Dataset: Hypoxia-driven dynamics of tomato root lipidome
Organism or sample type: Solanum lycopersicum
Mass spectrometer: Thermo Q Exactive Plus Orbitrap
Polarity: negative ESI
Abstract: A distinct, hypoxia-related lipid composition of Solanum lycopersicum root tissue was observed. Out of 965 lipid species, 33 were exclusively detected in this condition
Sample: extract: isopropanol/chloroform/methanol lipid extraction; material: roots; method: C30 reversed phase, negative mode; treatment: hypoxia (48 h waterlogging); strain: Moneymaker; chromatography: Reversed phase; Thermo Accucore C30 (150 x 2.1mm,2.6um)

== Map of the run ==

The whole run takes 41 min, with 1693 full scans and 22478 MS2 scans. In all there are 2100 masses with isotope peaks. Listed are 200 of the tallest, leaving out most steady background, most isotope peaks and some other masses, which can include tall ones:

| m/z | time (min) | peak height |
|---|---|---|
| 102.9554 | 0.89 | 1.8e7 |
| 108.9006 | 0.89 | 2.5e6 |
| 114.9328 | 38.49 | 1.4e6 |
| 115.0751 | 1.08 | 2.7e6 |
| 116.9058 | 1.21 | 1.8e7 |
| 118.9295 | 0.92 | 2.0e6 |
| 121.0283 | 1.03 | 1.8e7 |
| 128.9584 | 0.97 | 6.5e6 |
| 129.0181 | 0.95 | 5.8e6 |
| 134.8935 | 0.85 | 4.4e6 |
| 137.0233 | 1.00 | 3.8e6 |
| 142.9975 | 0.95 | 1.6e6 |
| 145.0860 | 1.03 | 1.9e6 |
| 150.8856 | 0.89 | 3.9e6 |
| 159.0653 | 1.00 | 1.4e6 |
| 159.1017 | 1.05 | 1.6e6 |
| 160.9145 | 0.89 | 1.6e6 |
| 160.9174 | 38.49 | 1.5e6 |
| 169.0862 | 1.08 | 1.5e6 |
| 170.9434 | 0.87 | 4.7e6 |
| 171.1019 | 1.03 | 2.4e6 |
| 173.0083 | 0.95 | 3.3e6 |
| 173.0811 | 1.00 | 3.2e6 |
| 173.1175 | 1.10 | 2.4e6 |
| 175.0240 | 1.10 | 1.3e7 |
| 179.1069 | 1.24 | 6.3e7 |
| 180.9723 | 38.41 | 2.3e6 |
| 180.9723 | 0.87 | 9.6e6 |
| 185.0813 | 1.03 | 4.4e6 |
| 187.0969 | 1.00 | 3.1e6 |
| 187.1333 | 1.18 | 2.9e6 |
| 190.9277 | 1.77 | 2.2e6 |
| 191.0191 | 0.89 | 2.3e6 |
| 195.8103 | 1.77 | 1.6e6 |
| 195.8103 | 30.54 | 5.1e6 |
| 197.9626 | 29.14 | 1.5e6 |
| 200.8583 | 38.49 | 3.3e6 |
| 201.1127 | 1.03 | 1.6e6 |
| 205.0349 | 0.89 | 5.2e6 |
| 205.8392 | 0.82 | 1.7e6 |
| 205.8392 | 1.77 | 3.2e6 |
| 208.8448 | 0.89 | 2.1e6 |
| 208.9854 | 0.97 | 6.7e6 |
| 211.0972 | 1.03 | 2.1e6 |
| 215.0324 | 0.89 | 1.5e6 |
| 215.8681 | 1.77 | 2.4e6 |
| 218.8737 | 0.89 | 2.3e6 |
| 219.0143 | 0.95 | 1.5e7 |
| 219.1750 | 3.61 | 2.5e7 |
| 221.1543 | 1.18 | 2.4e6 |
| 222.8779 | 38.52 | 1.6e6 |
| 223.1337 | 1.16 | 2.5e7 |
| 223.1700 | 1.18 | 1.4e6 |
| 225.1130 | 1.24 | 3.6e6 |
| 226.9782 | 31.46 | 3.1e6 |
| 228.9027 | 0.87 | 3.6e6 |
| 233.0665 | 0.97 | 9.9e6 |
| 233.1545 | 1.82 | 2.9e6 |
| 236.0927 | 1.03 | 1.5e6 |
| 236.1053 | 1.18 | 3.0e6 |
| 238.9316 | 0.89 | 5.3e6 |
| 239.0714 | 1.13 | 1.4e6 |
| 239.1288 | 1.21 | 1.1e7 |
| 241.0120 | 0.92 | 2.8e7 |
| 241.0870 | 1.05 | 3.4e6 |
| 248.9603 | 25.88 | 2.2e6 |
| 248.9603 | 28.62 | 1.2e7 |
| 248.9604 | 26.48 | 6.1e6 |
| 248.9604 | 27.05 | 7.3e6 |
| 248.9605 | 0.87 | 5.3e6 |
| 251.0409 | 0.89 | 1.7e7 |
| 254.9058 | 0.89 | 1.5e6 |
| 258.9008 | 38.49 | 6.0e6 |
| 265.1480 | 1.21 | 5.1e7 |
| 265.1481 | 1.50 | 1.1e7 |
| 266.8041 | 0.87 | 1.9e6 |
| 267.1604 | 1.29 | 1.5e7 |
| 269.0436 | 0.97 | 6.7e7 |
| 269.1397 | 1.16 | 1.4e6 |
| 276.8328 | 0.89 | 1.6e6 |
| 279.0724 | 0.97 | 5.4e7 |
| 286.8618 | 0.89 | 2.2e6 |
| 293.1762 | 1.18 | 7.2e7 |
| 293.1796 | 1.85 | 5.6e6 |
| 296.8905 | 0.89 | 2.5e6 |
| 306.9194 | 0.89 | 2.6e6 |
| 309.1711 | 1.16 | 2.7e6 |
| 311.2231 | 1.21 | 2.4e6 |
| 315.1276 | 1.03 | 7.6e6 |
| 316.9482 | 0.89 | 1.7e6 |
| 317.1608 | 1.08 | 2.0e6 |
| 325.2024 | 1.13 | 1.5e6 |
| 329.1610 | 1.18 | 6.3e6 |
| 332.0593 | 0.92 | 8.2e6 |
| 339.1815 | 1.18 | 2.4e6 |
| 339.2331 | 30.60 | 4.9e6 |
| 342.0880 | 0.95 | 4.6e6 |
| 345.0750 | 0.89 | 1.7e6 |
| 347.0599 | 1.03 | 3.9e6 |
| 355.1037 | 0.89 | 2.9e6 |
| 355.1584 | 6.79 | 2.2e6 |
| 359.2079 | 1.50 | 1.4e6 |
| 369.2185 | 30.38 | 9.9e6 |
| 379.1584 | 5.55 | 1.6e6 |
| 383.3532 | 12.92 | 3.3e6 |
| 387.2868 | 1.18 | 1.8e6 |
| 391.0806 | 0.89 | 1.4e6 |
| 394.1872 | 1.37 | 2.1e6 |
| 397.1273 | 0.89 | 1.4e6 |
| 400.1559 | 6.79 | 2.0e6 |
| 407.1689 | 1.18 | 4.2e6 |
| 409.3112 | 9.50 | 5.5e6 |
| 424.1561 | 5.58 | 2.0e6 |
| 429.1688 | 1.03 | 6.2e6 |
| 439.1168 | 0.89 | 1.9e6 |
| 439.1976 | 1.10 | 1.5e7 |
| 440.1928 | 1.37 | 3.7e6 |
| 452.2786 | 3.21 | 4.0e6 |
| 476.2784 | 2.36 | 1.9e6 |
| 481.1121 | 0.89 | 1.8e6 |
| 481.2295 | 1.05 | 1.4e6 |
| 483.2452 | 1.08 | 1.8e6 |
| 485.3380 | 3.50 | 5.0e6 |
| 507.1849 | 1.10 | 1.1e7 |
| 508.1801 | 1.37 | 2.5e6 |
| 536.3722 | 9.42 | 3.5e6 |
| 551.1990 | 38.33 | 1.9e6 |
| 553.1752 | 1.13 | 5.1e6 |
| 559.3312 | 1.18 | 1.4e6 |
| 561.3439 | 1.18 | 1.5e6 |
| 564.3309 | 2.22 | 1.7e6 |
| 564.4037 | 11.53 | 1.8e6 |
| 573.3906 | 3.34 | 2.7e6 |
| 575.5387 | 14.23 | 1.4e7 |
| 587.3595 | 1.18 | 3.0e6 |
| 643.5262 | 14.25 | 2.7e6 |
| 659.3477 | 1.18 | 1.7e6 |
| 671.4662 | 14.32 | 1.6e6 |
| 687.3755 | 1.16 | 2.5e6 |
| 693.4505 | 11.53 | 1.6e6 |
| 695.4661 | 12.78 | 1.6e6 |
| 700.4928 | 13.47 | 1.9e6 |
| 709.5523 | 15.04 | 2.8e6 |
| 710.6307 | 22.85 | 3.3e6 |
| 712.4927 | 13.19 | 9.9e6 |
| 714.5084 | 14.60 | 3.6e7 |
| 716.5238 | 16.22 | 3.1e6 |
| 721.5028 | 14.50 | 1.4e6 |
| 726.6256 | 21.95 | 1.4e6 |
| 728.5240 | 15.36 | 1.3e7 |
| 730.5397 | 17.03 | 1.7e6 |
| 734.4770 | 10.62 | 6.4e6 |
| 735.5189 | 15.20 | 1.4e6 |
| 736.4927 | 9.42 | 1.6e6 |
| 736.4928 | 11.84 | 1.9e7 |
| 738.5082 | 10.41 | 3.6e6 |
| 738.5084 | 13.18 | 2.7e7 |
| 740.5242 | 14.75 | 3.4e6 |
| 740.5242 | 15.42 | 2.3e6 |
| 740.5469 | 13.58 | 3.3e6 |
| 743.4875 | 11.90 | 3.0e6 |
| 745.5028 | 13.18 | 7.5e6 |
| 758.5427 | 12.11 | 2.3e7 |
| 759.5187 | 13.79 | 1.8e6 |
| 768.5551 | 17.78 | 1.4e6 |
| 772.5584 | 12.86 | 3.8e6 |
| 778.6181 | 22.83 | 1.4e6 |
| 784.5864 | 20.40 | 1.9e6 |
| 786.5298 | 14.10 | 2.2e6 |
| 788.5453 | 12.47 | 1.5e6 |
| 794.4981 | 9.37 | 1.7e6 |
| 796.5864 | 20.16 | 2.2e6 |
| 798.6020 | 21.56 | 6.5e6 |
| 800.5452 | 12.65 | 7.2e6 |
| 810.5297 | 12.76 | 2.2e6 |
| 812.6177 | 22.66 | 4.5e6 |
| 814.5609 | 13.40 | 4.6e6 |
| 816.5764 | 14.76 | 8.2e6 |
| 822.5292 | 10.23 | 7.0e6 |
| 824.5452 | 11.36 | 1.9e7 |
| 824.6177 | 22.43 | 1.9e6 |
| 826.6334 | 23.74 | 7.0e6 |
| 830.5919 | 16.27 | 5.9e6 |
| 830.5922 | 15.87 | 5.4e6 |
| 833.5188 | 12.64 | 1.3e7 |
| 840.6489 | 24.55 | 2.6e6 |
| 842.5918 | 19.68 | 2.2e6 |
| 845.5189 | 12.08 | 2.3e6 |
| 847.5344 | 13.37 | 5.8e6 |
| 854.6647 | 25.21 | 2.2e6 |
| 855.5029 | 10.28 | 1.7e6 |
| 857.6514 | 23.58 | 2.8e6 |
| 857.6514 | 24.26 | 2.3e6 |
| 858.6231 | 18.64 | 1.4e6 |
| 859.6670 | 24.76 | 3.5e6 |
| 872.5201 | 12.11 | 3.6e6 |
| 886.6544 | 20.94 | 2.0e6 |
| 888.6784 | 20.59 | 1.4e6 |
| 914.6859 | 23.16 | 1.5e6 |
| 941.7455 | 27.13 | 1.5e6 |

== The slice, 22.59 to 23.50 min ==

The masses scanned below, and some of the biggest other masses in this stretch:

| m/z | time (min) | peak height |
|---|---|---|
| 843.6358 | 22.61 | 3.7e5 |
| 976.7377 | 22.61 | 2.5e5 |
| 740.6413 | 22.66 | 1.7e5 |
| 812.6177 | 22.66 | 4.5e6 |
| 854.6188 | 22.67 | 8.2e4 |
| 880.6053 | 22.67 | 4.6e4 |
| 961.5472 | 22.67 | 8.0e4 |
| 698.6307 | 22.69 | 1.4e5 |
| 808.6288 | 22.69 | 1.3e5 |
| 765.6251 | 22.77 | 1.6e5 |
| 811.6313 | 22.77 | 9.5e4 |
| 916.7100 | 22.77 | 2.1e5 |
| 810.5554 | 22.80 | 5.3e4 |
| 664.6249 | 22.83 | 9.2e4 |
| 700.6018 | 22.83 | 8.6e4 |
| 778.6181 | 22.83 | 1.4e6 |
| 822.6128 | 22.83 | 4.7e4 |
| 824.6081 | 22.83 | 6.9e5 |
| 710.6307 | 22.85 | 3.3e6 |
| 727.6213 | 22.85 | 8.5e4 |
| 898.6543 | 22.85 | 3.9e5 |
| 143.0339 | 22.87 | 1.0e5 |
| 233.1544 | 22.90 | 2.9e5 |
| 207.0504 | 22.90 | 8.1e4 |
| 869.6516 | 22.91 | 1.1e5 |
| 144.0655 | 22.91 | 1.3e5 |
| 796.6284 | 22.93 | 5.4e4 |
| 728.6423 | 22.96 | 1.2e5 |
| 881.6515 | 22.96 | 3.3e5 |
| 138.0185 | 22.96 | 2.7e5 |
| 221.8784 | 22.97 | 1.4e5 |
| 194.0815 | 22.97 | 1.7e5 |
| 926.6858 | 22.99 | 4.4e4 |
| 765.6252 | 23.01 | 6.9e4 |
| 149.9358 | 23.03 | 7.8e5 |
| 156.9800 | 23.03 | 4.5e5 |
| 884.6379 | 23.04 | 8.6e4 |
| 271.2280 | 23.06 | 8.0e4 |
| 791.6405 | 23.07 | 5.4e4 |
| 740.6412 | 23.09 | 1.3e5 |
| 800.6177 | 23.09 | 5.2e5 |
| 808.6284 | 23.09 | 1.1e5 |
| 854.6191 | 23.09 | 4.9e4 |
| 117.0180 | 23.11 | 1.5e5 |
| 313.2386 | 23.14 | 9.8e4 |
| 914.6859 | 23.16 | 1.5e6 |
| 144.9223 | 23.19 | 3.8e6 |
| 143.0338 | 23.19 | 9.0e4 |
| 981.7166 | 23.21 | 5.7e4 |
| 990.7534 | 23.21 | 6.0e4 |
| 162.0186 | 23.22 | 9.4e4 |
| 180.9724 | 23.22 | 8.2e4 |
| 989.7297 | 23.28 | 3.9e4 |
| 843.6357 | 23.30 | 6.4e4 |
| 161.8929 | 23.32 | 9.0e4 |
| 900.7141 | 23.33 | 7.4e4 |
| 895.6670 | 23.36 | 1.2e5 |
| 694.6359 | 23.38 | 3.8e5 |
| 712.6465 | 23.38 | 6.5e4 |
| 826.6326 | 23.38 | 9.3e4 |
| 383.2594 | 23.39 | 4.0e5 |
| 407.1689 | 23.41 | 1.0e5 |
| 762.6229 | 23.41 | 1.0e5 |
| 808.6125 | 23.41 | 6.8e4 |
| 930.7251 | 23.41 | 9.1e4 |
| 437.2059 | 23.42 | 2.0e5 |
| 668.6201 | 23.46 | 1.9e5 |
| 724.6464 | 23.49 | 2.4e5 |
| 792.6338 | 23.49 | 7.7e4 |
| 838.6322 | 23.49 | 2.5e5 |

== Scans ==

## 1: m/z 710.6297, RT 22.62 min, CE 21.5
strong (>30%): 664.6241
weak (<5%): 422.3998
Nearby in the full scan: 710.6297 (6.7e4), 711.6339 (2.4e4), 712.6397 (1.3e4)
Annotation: The ion is C43H84NO6-. This scan alone may not settle the call. Confidence 0.93.
Peaks: 422.3998 C27H52NO2-; 664.6241 C42H82NO4-

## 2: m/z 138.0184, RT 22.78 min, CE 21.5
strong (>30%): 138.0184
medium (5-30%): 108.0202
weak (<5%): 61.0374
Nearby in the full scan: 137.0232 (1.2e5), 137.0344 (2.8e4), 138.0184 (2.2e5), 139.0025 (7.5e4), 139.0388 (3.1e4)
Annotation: Reads as inorganic or metal-containing ion. This scan alone may not settle the call. Confidence 0.78.

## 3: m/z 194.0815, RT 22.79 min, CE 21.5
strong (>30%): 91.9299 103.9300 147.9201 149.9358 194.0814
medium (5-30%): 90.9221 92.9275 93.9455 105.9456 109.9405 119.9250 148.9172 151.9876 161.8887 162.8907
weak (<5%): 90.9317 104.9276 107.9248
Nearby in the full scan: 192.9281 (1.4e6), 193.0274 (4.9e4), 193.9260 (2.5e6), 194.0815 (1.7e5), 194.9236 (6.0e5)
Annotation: Reads as inorganic or metal-containing ion. Confidence 0.80. The spectrum may be mixed.

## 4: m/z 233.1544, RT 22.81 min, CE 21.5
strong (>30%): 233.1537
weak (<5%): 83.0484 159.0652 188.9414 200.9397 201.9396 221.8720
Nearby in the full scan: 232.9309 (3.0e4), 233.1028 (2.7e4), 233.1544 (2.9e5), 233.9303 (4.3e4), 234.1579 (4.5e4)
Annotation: Reads as inorganic or metal-containing ion. This scan alone may not settle the call. Confidence 0.78.

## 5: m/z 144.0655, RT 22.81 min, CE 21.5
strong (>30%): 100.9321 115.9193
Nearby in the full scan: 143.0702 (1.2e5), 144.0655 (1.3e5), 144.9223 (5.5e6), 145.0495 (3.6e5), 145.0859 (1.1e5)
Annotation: Reads as inorganic or metal-containing ion. Confidence 0.80.

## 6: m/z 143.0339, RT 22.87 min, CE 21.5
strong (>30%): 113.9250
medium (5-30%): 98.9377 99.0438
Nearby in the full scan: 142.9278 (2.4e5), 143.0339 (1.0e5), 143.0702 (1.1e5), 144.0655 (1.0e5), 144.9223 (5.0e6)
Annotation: Reads as inorganic or metal-containing ion. Confidence 0.80. The spectrum may be mixed.

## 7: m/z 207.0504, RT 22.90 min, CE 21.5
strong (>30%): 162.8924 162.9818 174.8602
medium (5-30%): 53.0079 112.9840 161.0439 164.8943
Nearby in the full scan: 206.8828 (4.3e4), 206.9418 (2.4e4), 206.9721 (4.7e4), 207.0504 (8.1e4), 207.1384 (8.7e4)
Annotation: Reads as inorganic or metal-containing ion. Confidence 0.80. The spectrum may be mixed.

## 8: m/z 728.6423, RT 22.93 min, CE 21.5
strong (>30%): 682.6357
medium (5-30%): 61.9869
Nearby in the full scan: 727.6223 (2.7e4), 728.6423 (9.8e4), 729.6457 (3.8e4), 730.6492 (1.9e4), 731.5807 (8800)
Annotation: Tentative composition C43H86NO7-. Confidence 0.80. Class: Sphingolipids.
Peaks: 682.6357 C42H84NO5-

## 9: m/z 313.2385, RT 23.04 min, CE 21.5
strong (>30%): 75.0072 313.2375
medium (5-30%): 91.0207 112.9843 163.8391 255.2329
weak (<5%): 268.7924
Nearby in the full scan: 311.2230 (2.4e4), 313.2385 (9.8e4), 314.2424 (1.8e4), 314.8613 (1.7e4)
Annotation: Ion C18H33O4-, likely [M-H]- of C18H34O4; structure open. Much of the strong signal is not assigned to this ion.

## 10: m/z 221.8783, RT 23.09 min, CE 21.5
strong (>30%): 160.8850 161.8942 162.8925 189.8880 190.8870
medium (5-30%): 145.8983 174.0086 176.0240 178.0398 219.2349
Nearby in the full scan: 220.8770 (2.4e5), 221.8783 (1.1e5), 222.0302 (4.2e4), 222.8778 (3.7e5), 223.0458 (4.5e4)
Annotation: Reads as inorganic or metal-containing ion. Confidence 0.80.

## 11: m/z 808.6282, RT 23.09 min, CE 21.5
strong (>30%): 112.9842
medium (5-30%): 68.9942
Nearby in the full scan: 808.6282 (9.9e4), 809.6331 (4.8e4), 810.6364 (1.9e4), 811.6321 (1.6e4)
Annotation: Tentative composition C45H87NNaO9-. Another ion of the same compound would help confirm this.

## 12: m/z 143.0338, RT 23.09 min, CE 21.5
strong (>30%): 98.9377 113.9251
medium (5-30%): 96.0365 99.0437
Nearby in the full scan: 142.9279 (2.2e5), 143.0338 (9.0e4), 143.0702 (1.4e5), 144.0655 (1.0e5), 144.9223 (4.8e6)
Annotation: Reads as inorganic or metal-containing ion. Confidence 0.80. The spectrum may be mixed.

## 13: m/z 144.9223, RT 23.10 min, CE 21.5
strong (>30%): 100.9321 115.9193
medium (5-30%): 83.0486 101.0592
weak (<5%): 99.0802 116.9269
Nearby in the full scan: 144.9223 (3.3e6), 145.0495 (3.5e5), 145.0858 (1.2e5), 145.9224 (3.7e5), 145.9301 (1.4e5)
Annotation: Reads as inorganic or metal-containing ion. Confidence 0.80.

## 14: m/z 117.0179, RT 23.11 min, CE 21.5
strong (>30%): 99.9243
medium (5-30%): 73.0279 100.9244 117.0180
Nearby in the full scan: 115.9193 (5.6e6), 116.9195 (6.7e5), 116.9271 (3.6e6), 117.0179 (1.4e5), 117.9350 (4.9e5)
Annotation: Reads as inorganic or metal-containing ion. Confidence 0.80. The spectrum may be mixed.

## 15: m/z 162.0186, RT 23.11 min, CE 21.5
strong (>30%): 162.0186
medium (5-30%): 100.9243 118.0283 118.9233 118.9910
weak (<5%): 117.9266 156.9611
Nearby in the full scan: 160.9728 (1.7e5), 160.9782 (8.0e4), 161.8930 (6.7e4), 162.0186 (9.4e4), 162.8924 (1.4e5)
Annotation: Reads as inorganic or metal-containing ion. This scan alone may not settle the call. Confidence 0.78. The spectrum may be mixed.

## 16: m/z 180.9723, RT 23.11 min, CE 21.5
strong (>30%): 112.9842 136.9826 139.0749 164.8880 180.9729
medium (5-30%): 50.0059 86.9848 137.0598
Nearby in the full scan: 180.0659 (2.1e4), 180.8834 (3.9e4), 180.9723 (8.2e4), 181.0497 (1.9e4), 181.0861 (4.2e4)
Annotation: Reads as inorganic or metal-containing ion. Confidence 0.80. The spectrum may be mixed.

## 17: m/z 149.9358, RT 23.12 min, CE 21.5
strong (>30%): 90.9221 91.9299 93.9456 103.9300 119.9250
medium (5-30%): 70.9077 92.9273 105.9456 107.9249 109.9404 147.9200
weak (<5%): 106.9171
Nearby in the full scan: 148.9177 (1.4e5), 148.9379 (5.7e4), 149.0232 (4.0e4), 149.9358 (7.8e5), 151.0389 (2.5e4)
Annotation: Reads as inorganic or metal-containing ion. Confidence 0.80.

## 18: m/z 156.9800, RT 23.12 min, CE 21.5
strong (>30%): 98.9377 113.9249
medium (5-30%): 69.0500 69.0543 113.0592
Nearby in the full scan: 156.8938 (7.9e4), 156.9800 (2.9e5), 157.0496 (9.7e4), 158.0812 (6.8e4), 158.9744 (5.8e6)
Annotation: Reads as inorganic or metal-containing ion. Confidence 0.80.

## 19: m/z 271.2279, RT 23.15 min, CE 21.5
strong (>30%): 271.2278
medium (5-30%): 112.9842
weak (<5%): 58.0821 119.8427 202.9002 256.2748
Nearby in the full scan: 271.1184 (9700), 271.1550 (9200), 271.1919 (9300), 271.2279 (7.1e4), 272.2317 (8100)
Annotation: The ion is C16H31O3-. This scan alone may not settle the call.

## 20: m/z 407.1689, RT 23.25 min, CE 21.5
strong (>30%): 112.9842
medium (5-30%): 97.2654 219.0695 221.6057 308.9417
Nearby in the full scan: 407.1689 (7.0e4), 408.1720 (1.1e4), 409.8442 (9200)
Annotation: The ion is C19H26F3O6-. Another ion of the same compound would help confirm this.

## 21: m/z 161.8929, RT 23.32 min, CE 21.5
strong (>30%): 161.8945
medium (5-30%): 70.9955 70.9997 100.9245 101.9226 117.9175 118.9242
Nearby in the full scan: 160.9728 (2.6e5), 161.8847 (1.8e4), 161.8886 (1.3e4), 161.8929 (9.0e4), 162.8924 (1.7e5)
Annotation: Reads as inorganic or metal-containing ion. Confidence 0.65. The spectrum may be mixed.

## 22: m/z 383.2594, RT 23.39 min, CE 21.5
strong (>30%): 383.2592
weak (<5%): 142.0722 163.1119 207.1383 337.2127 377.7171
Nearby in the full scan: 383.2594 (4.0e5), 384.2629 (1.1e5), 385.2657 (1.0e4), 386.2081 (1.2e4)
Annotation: The ion is C25H35O3-. This scan alone may not settle the call. Confidence 0.96.
Peaks: 163.1119 C11H15O-; 207.1383 C13H19O2-; 383.2592 precursor
Structure candidates for C25H36O3 [M-H]-, most likely first: 0.12 CCOC(c1cc(C)cc(C(C)(C)C)c1O)c1cc(C)cc(C(C)(C)C)c1O; 0.88 none of these

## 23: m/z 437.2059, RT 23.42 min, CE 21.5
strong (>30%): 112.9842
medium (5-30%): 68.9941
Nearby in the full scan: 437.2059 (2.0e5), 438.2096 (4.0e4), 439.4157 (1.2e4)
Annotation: Tentative composition C23H30N2NaO5-. Another ion of the same compound would help confirm this.

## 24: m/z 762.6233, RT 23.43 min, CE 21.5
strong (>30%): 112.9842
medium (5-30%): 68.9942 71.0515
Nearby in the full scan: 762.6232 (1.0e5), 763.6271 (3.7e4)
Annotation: Tentative composition C44H85NNaO7-. Another ion of the same compound would help confirm this.

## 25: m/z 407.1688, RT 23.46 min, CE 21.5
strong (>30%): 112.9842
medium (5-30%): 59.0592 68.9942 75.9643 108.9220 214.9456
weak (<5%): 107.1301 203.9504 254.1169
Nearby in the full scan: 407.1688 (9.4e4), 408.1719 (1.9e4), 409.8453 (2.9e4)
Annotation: The ion is C19H26F3O6-. Another ion of the same compound would help confirm this.

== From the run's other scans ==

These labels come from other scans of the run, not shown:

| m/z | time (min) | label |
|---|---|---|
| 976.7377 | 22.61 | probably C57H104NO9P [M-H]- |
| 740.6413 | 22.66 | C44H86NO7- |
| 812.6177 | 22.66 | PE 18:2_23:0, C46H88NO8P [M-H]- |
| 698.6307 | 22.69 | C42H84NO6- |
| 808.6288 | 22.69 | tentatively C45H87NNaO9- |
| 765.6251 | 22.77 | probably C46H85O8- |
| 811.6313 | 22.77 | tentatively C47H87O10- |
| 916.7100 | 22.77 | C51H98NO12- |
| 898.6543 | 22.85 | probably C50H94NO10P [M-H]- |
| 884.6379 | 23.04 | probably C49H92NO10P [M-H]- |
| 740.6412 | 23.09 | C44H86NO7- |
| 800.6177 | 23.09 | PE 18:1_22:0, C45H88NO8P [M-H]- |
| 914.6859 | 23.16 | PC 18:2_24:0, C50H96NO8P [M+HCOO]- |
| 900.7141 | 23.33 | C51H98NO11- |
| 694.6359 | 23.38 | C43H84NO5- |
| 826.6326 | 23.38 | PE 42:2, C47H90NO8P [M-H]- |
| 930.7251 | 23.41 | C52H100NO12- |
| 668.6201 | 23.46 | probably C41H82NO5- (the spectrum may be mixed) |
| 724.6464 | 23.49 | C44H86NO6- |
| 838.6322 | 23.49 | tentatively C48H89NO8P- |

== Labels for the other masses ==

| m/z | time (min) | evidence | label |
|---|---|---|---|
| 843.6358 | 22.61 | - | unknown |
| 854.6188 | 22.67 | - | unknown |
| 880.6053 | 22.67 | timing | probably [M-H+HCOONa]- of the molecule that gives 812.6177 (PE 18:2_23:0) |
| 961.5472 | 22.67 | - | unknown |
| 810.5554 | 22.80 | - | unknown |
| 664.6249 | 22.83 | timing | probably [M-H]- of the molecule that gives 710.6307 (C42H83NO4) |
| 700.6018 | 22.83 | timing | probably [M+Cl]- of the molecule that gives 710.6307 (C42H83NO4) |
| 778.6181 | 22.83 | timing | probably [M+HCOO+HCOONa]- of the molecule that gives 710.6307 (C42H83NO4) |
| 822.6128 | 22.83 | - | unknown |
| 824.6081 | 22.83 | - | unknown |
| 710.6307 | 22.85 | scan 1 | probably C43H84NO6-, which with 664.6249, 700.6018, 727.6213 and 778.6181 fits [M+HCOO]- of C42H83NO4 |
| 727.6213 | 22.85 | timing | probably [M+NO3]- of the molecule that gives 710.6307 (C42H83NO4) |
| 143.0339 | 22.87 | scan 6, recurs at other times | probably an inorganic or metal-containing ion (perhaps background, or a peak's tail) |
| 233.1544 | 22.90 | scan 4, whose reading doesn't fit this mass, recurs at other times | unknown (perhaps background, or a peak's tail) |
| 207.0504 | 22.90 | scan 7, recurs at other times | probably an inorganic or metal-containing ion (perhaps background, or a peak's tail) |
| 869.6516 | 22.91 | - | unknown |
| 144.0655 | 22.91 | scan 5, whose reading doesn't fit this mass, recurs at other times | unknown (perhaps background, or a peak's tail) |
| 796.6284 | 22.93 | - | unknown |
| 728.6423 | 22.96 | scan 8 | tentatively C43H86NO7- |
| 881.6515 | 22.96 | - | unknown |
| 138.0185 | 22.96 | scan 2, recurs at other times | probably an inorganic or metal-containing ion (perhaps background, or a peak's tail) |
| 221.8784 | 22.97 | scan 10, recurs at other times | probably an inorganic or metal-containing ion (perhaps background, or a peak's tail) |
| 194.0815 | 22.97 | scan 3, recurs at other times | probably an inorganic or metal-containing ion (perhaps background, or a peak's tail) |
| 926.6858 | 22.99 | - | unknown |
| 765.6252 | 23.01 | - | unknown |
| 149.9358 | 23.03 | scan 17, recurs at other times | probably an inorganic or metal-containing ion (perhaps background, or a peak's tail) |
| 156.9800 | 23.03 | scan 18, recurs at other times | probably an inorganic or metal-containing ion (perhaps background, or a peak's tail) |
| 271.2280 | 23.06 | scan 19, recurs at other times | probably C16H31O3- (perhaps background, or a peak's tail) |
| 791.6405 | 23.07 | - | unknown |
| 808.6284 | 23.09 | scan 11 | tentatively C45H87NNaO9- |
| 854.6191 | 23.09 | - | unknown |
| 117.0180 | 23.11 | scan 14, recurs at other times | probably an inorganic or metal-containing ion (perhaps background, or a peak's tail) |
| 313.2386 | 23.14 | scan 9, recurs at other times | probably C18H34O4 [M-H]- (the spectrum may be mixed) (perhaps background, or a peak's tail) |
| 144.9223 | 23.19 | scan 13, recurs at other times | probably an inorganic or metal-containing ion (perhaps background, or a peak's tail) |
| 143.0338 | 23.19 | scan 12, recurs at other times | probably an inorganic or metal-containing ion (perhaps background, or a peak's tail) |
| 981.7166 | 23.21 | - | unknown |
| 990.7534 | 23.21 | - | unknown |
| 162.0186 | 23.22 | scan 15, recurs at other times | probably an inorganic or metal-containing ion (perhaps background, or a peak's tail) |
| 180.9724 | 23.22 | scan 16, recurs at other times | probably an inorganic or metal-containing ion (perhaps background, or a peak's tail) |
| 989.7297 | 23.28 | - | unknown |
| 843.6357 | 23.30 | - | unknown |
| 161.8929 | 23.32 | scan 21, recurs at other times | probably an inorganic or metal-containing ion (perhaps background, or a peak's tail) |
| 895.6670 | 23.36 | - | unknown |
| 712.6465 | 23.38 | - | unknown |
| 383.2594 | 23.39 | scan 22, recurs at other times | probably C25H35O3- (perhaps background, or a peak's tail) |
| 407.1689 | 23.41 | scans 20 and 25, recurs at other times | probably C19H26F3O6- (perhaps background, or a peak's tail) |
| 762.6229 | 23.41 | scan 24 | tentatively C44H85NNaO7- |
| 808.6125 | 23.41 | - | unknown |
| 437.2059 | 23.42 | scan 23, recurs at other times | tentatively C23H30N2NaO5- (perhaps background, or a peak's tail) |
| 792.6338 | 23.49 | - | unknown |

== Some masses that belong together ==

- At 22.66 min, 2 masses probably come from one molecule, PE 18:2_23:0 (C46H88NO8P): 812.6177 [M-H]- and 880.6053 [M-H+HCOONa]-.
- At 22.85 min, 5 masses probably come from one molecule, C42H83NO4: 710.6307 [M+HCOO]-, 664.6249 [M-H]-, 700.6018 [M+Cl]-, 727.6213 [M+NO3]- and 778.6181 [M+HCOO+HCOONa]-.